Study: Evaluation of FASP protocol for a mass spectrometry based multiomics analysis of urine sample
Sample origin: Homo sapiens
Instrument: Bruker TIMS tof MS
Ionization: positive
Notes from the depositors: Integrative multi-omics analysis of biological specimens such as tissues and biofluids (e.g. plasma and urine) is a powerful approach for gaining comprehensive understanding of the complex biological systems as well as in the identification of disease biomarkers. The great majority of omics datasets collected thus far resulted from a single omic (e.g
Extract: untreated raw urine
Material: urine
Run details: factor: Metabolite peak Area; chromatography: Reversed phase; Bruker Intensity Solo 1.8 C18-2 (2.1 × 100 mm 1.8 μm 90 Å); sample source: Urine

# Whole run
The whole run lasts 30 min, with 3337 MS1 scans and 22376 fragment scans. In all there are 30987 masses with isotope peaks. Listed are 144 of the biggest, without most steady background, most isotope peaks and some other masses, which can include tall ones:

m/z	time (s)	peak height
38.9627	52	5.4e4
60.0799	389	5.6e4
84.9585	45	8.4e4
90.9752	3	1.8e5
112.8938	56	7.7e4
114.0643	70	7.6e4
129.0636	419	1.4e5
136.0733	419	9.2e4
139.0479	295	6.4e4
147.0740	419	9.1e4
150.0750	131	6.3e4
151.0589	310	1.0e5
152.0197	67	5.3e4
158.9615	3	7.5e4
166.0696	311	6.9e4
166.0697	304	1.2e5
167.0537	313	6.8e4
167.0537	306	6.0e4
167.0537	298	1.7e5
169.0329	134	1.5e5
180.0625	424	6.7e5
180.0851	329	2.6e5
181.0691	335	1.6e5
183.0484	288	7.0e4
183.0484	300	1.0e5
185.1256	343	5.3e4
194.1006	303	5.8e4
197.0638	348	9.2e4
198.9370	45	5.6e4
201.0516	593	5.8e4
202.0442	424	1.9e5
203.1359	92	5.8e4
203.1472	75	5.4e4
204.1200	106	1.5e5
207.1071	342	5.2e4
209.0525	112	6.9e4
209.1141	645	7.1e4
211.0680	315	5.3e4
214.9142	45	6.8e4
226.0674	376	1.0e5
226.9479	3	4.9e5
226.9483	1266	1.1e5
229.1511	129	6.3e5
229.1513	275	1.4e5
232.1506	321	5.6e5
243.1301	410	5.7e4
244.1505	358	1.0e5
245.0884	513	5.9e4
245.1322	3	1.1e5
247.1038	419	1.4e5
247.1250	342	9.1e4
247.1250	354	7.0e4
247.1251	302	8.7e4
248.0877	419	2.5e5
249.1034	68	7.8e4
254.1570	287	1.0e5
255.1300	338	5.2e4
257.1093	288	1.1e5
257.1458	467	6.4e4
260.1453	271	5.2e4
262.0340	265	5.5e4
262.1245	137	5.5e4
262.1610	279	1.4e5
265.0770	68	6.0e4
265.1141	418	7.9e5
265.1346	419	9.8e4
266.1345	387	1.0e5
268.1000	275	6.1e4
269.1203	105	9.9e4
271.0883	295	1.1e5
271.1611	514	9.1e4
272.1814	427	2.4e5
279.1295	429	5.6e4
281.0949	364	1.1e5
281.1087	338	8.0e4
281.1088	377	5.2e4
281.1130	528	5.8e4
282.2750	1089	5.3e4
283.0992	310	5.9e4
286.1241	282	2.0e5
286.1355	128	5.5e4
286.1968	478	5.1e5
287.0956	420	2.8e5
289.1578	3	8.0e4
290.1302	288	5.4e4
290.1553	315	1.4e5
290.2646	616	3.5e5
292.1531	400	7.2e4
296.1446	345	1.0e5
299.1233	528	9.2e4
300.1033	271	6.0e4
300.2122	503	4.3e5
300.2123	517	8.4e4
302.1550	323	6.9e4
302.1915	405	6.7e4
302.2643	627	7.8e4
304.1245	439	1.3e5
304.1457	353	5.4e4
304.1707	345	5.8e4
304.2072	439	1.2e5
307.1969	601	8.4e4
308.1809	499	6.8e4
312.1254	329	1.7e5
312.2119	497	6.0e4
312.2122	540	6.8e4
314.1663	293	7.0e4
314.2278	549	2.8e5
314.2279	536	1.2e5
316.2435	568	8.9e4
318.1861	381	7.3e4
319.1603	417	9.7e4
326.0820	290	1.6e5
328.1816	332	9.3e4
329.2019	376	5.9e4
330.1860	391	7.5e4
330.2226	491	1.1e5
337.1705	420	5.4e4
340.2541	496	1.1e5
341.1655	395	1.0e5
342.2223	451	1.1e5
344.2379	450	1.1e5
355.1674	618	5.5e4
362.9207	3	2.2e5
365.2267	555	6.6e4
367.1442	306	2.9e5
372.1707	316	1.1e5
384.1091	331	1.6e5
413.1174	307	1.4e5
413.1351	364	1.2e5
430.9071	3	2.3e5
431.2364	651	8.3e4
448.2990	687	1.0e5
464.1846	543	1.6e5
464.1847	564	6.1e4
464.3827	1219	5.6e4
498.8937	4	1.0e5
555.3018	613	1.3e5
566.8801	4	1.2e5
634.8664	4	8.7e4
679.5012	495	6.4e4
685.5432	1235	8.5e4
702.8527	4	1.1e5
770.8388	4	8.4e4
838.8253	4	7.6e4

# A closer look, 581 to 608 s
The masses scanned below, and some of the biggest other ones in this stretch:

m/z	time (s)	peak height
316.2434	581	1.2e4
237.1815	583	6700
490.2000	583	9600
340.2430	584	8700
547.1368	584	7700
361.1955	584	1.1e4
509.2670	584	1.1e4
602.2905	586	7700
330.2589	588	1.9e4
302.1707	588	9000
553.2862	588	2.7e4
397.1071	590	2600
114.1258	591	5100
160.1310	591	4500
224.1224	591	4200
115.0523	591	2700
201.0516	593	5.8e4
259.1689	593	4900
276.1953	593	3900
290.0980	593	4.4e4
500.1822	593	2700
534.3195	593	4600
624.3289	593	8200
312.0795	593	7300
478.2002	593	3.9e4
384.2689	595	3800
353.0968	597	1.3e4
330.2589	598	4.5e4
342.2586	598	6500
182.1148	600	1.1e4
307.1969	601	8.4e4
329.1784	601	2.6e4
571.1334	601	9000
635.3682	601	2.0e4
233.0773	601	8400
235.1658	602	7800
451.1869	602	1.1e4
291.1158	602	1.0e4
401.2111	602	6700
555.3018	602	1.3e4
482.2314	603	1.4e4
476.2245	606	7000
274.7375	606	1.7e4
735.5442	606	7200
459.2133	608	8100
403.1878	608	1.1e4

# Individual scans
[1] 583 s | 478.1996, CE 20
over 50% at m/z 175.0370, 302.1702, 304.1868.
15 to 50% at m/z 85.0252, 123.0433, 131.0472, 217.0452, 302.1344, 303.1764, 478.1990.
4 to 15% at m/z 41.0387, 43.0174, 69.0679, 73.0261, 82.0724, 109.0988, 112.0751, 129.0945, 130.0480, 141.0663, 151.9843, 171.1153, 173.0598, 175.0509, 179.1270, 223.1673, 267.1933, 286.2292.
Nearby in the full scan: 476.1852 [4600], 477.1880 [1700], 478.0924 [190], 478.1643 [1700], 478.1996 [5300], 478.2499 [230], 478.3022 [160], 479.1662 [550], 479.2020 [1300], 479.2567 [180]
Ion formula probably C24H32NO9+. A better scan would help confirm this. Confidence 0.75.
Peak formulas, by exact mass: m/z 41.0387 C3H5+ | m/z 43.0174 C2H3O+ | m/z 69.0679 C5H9+ | m/z 109.0988 C8H13+ | m/z 112.0751 C6H10NO+ | m/z 123.0433 C7H7O2+ | m/z 130.0480 C5H8NO3+ | m/z 131.0472 C9H7O+ | m/z 171.1153 C13H15+ | m/z 173.0598 C11H9O2+ | m/z 175.0370 C10H7O3+ | m/z 179.1270 C8H19O4+ | m/z 223.1673 C14H23O2+ | m/z 267.1933 C16H27O3+ | m/z 478.1990 C24H32NO9+ precursor

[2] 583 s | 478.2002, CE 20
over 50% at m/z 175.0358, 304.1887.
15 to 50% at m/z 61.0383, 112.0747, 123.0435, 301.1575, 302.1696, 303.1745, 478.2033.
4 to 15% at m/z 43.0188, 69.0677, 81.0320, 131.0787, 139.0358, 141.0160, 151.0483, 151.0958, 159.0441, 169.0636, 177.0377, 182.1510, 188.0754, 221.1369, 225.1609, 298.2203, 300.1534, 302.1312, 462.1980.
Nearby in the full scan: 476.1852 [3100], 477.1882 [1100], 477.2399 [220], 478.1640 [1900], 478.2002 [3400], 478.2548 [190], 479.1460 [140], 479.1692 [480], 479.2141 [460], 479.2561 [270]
Ion formula probably C24H32NO9+. A better scan would help confirm this. Confidence 0.69.
Peak formulas, by exact mass: m/z 43.0188 C2H3O+ | m/z 69.0677 C5H9+ | m/z 81.0320 C5H5O+ | m/z 112.0747 C6H10NO+ | m/z 123.0435 C7H7O2+ | m/z 141.0160 C6H5O4+ | m/z 151.0958 C6H15O4+ | m/z 159.0441 C10H7O2+ | m/z 169.0636 C12H9O+ | m/z 182.1510 C11H20NO+ | m/z 221.1369 C10H21O5+ | m/z 225.1609 C17H21+ | m/z 301.1575 C22H21O+ | m/z 303.1745 C22H23O+ | m/z 304.1887 C18H26NO3+ | m/z 478.2033 C24H32NO9+ precursor

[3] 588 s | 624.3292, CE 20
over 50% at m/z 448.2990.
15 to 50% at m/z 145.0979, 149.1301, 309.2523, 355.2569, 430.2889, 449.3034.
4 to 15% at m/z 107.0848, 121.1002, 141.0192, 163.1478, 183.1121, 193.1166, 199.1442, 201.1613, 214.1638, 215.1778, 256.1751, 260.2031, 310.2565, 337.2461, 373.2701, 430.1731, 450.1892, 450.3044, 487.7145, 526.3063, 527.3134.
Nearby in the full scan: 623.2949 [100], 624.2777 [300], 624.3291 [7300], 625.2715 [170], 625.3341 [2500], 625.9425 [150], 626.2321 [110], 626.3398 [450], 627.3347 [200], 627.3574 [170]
Likely formula C32H49NO11 ([M+H]+, ion C32H50NO11+). Confidence 0.85. Likely class: Steroids and steroid derivatives. A better scan would help confirm this.
Ranked candidates for C32H49NO11 [M+H]+: 10% CC(CCC(=O)NCC(=O)O)C1CCC2C3CCC4CC(OC(=O)C(O)C(O)C(O)C(O)C=O)CCC4(C)C3CC(=O)C12C (in silico) | 3% CC(CCC(=O)NCC(=O)O)C1CCC2C3CCC4CC(OC5OC(C(=O)O)C(O)C(O)C5O)CCC4(C)C3CC(=O)C12C (in silico) | 87% something else
Peak formulas, by exact mass: m/z 107.0848 C8H11+ | m/z 121.1002 C9H13+ | m/z 141.0192 C6H5O4+ | m/z 149.1301 C11H17+ | m/z 163.1478 C12H19+ | m/z 201.1613 C15H21+ | m/z 215.1778 C16H23+ | m/z 373.2701 C24H37O3+ | m/z 430.1731 C19H28NO10+ | m/z 448.2990 C26H42NO5+ | m/z 527.3134 C28H47O9+

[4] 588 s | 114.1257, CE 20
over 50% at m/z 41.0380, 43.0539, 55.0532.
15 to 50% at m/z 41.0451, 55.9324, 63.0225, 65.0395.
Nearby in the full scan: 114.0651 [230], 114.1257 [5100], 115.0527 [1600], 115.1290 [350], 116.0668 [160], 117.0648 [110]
The ion is C7H16N+. Confidence 0.98.
Peak formulas, by exact mass: m/z 41.0380 C3H5+ | m/z 43.0539 C3H7+ | m/z 55.0532 C4H7+

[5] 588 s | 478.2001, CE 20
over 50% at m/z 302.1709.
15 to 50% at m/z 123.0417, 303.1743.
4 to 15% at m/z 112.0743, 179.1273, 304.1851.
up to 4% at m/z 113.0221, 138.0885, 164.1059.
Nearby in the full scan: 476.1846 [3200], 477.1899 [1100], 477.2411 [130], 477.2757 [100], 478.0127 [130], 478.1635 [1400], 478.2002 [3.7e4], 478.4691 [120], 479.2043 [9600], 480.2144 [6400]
Ion formula probably C24H32NO9+. Confidence 0.58.
Peak formulas, by exact mass: m/z 112.0743 C6H10NO+ | m/z 123.0417 C7H7O2+ | m/z 179.1273 C8H19O4+

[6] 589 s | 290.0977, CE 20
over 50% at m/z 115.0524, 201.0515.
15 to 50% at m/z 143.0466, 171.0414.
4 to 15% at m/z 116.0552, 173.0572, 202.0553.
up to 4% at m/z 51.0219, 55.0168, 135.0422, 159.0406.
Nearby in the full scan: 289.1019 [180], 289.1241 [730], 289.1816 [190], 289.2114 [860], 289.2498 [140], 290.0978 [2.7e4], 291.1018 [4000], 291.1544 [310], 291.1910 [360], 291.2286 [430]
The ion is C15H16NO5+. Confidence 0.97. Likely class: Carboxylic acids and derivatives.
Peak formulas, by exact mass: m/z 115.0524 C9H7+ | m/z 143.0466 C10H7O+ | m/z 171.0414 C11H7O2+ | m/z 173.0572 C11H9O2+ | m/z 201.0515 C12H9O3+

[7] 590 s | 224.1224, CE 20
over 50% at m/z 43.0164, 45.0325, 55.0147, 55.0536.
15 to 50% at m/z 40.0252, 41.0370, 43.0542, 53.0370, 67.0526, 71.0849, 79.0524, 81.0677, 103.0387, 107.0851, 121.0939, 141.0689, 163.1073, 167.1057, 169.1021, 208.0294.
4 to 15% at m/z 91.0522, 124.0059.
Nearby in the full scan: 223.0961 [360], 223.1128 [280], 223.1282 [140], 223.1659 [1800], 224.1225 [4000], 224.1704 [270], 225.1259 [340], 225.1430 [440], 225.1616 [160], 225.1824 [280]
Fragments with one fitting formula: 71.0849 C5H11+, 55.0536 C4H7+, 45.0325 C2H5O+, 43.0542 C3H7+, 43.0164 C2H3O+, 41.0370 C3H5+.

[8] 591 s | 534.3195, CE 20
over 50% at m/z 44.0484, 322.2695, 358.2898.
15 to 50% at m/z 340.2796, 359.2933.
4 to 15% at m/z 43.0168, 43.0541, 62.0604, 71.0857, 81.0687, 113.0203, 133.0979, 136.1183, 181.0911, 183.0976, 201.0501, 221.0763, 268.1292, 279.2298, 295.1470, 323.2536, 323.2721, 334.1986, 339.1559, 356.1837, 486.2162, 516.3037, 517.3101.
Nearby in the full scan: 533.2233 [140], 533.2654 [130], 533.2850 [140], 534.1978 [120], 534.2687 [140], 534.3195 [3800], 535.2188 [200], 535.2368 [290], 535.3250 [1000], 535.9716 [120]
Losses from the precursor: C6H8O6 to 358.2898. Fragments with one fitting formula: 71.0857 C5H11+, 62.0604 C2H8NO+, 44.0484 C2H6N+, 43.0541 C3H7+, 43.0168 C2H3O+.

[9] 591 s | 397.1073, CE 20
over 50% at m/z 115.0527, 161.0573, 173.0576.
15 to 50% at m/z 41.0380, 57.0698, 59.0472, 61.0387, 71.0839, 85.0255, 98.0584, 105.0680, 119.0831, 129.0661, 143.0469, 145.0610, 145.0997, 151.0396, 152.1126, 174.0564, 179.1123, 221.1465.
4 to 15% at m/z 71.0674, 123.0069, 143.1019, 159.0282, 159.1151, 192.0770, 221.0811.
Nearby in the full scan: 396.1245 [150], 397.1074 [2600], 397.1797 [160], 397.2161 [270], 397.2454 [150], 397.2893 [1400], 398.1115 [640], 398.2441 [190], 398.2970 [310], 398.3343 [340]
Ion formula probably C16H22NaO10+. This spectrum alone may not be enough to confirm it. Confidence 0.60.
Peak formulas, by exact mass: m/z 41.0380 C3H5+ | m/z 57.0698 C4H9+ | m/z 59.0472 C3H7O+ | m/z 71.0839 C5H11+ | m/z 85.0255 C2H6NaO2+ | m/z 145.0610 C8H10NaO+ | m/z 151.0396 C8H7O3+ | m/z 159.0282 C6H7O5+ | m/z 221.0811 C12H13O4+

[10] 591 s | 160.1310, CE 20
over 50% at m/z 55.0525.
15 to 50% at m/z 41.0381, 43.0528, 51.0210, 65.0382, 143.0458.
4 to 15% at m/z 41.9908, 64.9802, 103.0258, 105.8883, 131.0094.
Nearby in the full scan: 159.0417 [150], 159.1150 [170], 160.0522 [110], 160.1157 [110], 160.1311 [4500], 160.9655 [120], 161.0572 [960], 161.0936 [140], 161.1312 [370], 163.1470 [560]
Ion formula probably C8H18NO2+. Confidence 0.88.
Peak formulas, by exact mass: m/z 41.0381 C3H5+ | m/z 43.0528 C3H7+ | m/z 51.0210 C4H3+ | m/z 55.0525 C4H7+ | m/z 65.0382 C5H5+

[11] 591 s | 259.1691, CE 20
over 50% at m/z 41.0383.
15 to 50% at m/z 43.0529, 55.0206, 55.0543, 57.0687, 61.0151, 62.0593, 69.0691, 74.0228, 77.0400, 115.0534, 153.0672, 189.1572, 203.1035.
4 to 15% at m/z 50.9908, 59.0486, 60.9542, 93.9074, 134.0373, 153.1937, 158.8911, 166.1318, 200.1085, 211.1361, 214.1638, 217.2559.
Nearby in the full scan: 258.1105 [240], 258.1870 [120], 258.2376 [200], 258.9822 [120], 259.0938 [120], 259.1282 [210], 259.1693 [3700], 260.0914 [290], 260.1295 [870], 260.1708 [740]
Fragments with one fitting formula: 69.0691 C5H9+, 59.0486 C3H7O+, 57.0687 C4H9+, 55.0543 C4H7+, 43.0529 C3H7+, 41.0383 C3H5+.

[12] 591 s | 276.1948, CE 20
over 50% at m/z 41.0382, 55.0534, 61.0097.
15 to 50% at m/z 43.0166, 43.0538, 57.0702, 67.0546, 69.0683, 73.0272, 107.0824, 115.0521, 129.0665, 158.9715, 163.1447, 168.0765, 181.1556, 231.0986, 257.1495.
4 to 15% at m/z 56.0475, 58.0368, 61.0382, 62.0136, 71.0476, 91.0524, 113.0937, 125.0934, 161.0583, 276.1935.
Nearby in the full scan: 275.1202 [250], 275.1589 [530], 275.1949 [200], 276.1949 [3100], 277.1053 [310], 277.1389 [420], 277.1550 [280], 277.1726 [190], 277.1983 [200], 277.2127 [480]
The ion is C17H26NO2+. This ion alone may not settle the call. Confidence 0.93.
Peak formulas, by exact mass: m/z 41.0382 C3H5+ | m/z 43.0166 C2H3O+ | m/z 43.0538 C3H7+ | m/z 55.0534 C4H7+ | m/z 56.0475 C3H6N+ | m/z 57.0702 C4H9+ | m/z 67.0546 C5H7+ | m/z 69.0683 C5H9+ | m/z 71.0476 C4H7O+ | m/z 73.0272 C3H5O2+ | m/z 91.0524 C7H7+ | m/z 113.0937 C7H13O+ | m/z 115.0521 C9H7+ | m/z 161.0583 C10H9O2+ | m/z 276.1935 C17H26NO2+ precursor

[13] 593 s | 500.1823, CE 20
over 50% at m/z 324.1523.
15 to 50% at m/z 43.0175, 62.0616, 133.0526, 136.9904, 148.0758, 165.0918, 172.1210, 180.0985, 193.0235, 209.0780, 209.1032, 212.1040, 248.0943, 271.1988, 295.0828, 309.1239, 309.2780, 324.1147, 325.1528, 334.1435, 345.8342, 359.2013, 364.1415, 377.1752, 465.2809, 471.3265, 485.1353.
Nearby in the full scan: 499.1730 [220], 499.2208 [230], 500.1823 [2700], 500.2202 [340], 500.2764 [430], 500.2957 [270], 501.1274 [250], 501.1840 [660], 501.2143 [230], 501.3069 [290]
Losses from the precursor: C6H8O6 to 324.1523. Fragments with one fitting formula: 62.0616 C2H8NO+, 43.0175 C2H3O+.

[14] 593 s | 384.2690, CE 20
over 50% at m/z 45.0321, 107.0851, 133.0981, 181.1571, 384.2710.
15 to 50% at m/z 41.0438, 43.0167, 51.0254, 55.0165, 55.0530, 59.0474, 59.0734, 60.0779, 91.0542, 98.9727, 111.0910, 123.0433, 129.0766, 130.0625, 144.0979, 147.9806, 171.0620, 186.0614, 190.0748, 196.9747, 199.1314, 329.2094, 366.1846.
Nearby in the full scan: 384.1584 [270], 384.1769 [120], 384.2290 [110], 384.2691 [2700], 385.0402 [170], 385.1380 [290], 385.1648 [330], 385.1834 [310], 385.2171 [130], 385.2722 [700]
Ion formula probably C21H38NO5+. A better scan would help confirm this. Much of the strong signal is not assigned to this ion.

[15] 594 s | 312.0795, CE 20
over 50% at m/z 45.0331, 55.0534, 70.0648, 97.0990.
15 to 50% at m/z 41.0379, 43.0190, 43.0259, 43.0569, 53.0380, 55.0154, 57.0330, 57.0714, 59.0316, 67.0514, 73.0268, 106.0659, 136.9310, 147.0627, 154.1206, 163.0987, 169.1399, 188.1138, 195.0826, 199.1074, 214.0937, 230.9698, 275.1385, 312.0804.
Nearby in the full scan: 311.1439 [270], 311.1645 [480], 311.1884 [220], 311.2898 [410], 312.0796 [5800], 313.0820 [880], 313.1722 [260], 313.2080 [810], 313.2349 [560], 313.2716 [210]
Likely formula C15H15NO5 ([M+Na]+, ion C15H15NNaO5+). This ion alone may not settle the call. Confidence 0.83.
Peak formulas, by exact mass: m/z 41.0379 C3H5+ | m/z 43.0190 C2H3O+ | m/z 45.0331 C2H5O+ | m/z 53.0380 C4H5+ | m/z 55.0154 CH4NaO+ | m/z 55.0534 C4H7+ | m/z 57.0330 C3H5O+ | m/z 57.0714 C4H9+ | m/z 70.0648 C4H8N+ | m/z 73.0268 C3H5O2+ | m/z 106.0659 C7H8N+ | m/z 147.0627 C6H11O4+ | m/z 312.0804 C15H15NNaO5+ precursor

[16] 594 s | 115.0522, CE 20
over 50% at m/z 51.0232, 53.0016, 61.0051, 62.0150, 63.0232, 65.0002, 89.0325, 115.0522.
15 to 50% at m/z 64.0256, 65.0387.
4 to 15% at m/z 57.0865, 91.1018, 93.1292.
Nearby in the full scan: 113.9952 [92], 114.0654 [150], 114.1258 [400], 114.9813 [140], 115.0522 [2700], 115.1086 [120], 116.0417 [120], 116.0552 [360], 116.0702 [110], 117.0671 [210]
The ion is C9H7+. A better scan would help confirm this. Confidence 0.98.
Peak formulas, by exact mass: m/z 51.0232 C4H3+ | m/z 63.0232 C5H3+ | m/z 65.0387 C5H5+ | m/z 115.0522 C9H7+ precursor

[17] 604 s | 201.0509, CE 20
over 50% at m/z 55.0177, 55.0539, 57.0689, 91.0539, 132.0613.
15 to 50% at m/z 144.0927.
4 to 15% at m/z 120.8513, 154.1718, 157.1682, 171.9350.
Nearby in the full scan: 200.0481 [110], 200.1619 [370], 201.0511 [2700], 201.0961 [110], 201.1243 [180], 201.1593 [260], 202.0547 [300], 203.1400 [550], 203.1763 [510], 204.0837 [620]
This mass peaks at the same time as that of scan 6, whose fragments include this mass, so it may be a piece broken off in the ion source. Without that clue: Ion formula probably C12H9O3+. Possibly formed in the source.

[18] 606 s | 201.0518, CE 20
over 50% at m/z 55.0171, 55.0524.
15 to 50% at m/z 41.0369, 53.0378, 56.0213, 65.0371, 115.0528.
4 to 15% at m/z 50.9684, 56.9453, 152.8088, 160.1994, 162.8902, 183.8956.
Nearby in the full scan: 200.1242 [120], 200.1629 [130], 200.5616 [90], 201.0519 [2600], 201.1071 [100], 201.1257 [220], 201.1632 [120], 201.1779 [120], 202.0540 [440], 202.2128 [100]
This mass peaks at the same time as that of scan 6, which has this ion among its fragments, so it may be a piece formed before the scan. Going by this scan only: Losses from the precursor: C3H2O3 to 115.0528. Candidate ion formulas, none certain: C12H9O3+ 0.55; C5H14O6P+ 0.36. If C12H9O3+: fragments: 115.0528 C9H7+, 65.0371 C5H5+, 55.0171 C3H3O+, 53.0378 C4H5+.

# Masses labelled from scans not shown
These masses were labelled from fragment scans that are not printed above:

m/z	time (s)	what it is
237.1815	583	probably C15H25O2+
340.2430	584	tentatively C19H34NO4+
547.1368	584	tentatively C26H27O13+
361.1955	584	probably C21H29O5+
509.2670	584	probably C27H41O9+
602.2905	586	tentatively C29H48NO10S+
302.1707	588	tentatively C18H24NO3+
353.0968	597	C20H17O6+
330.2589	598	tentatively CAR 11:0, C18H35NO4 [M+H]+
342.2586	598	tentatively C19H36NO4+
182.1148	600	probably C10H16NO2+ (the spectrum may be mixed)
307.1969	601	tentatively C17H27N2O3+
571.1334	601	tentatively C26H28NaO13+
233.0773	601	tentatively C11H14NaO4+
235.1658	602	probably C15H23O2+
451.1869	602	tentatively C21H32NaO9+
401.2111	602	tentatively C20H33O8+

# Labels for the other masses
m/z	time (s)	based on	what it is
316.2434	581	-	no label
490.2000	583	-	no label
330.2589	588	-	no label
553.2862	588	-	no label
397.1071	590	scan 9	tentatively C16H22NaO10+
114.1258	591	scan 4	C7H16N+
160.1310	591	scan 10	tentatively C8H18NO2+
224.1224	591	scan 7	no label
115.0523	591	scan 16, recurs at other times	probably C9H7+ (perhaps background, or a peak's tail)
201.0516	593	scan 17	tentatively C12H9O3+
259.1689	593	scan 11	no label
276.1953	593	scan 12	probably C17H26NO2+
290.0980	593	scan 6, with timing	probably [M+H]+ of the molecule that gives 312.0795 (C15H15NO5)
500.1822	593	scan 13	no label
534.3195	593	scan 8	no label
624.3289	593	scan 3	probably C32H49NO11 [M+H]+
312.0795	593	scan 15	probably C15H15NO5 [M+Na]+
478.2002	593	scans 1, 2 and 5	tentatively C24H32NO9+
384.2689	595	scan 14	tentatively C21H38NO5+ (the spectrum may be mixed)
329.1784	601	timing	probably [M+Na]+ of the molecule that gives 307.1969 (tentatively C17H26N2O3)
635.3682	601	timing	probably [2M+Na]+ of the molecule that gives 307.1969 (tentatively C17H26N2O3)
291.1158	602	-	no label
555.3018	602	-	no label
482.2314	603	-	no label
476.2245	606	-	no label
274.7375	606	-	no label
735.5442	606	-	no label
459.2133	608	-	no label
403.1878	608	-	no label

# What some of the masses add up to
- At 593 s, 2 masses probably come from one molecule, C15H15NO5: 312.0795 [M+Na]+ and 290.0980 [M+H]+.
- At 601 s, 3 masses probably come from one molecule, C17H26N2O3: 307.1969 [M+H]+, 329.1784 [M+Na]+ and 635.3682 [2M+Na]+.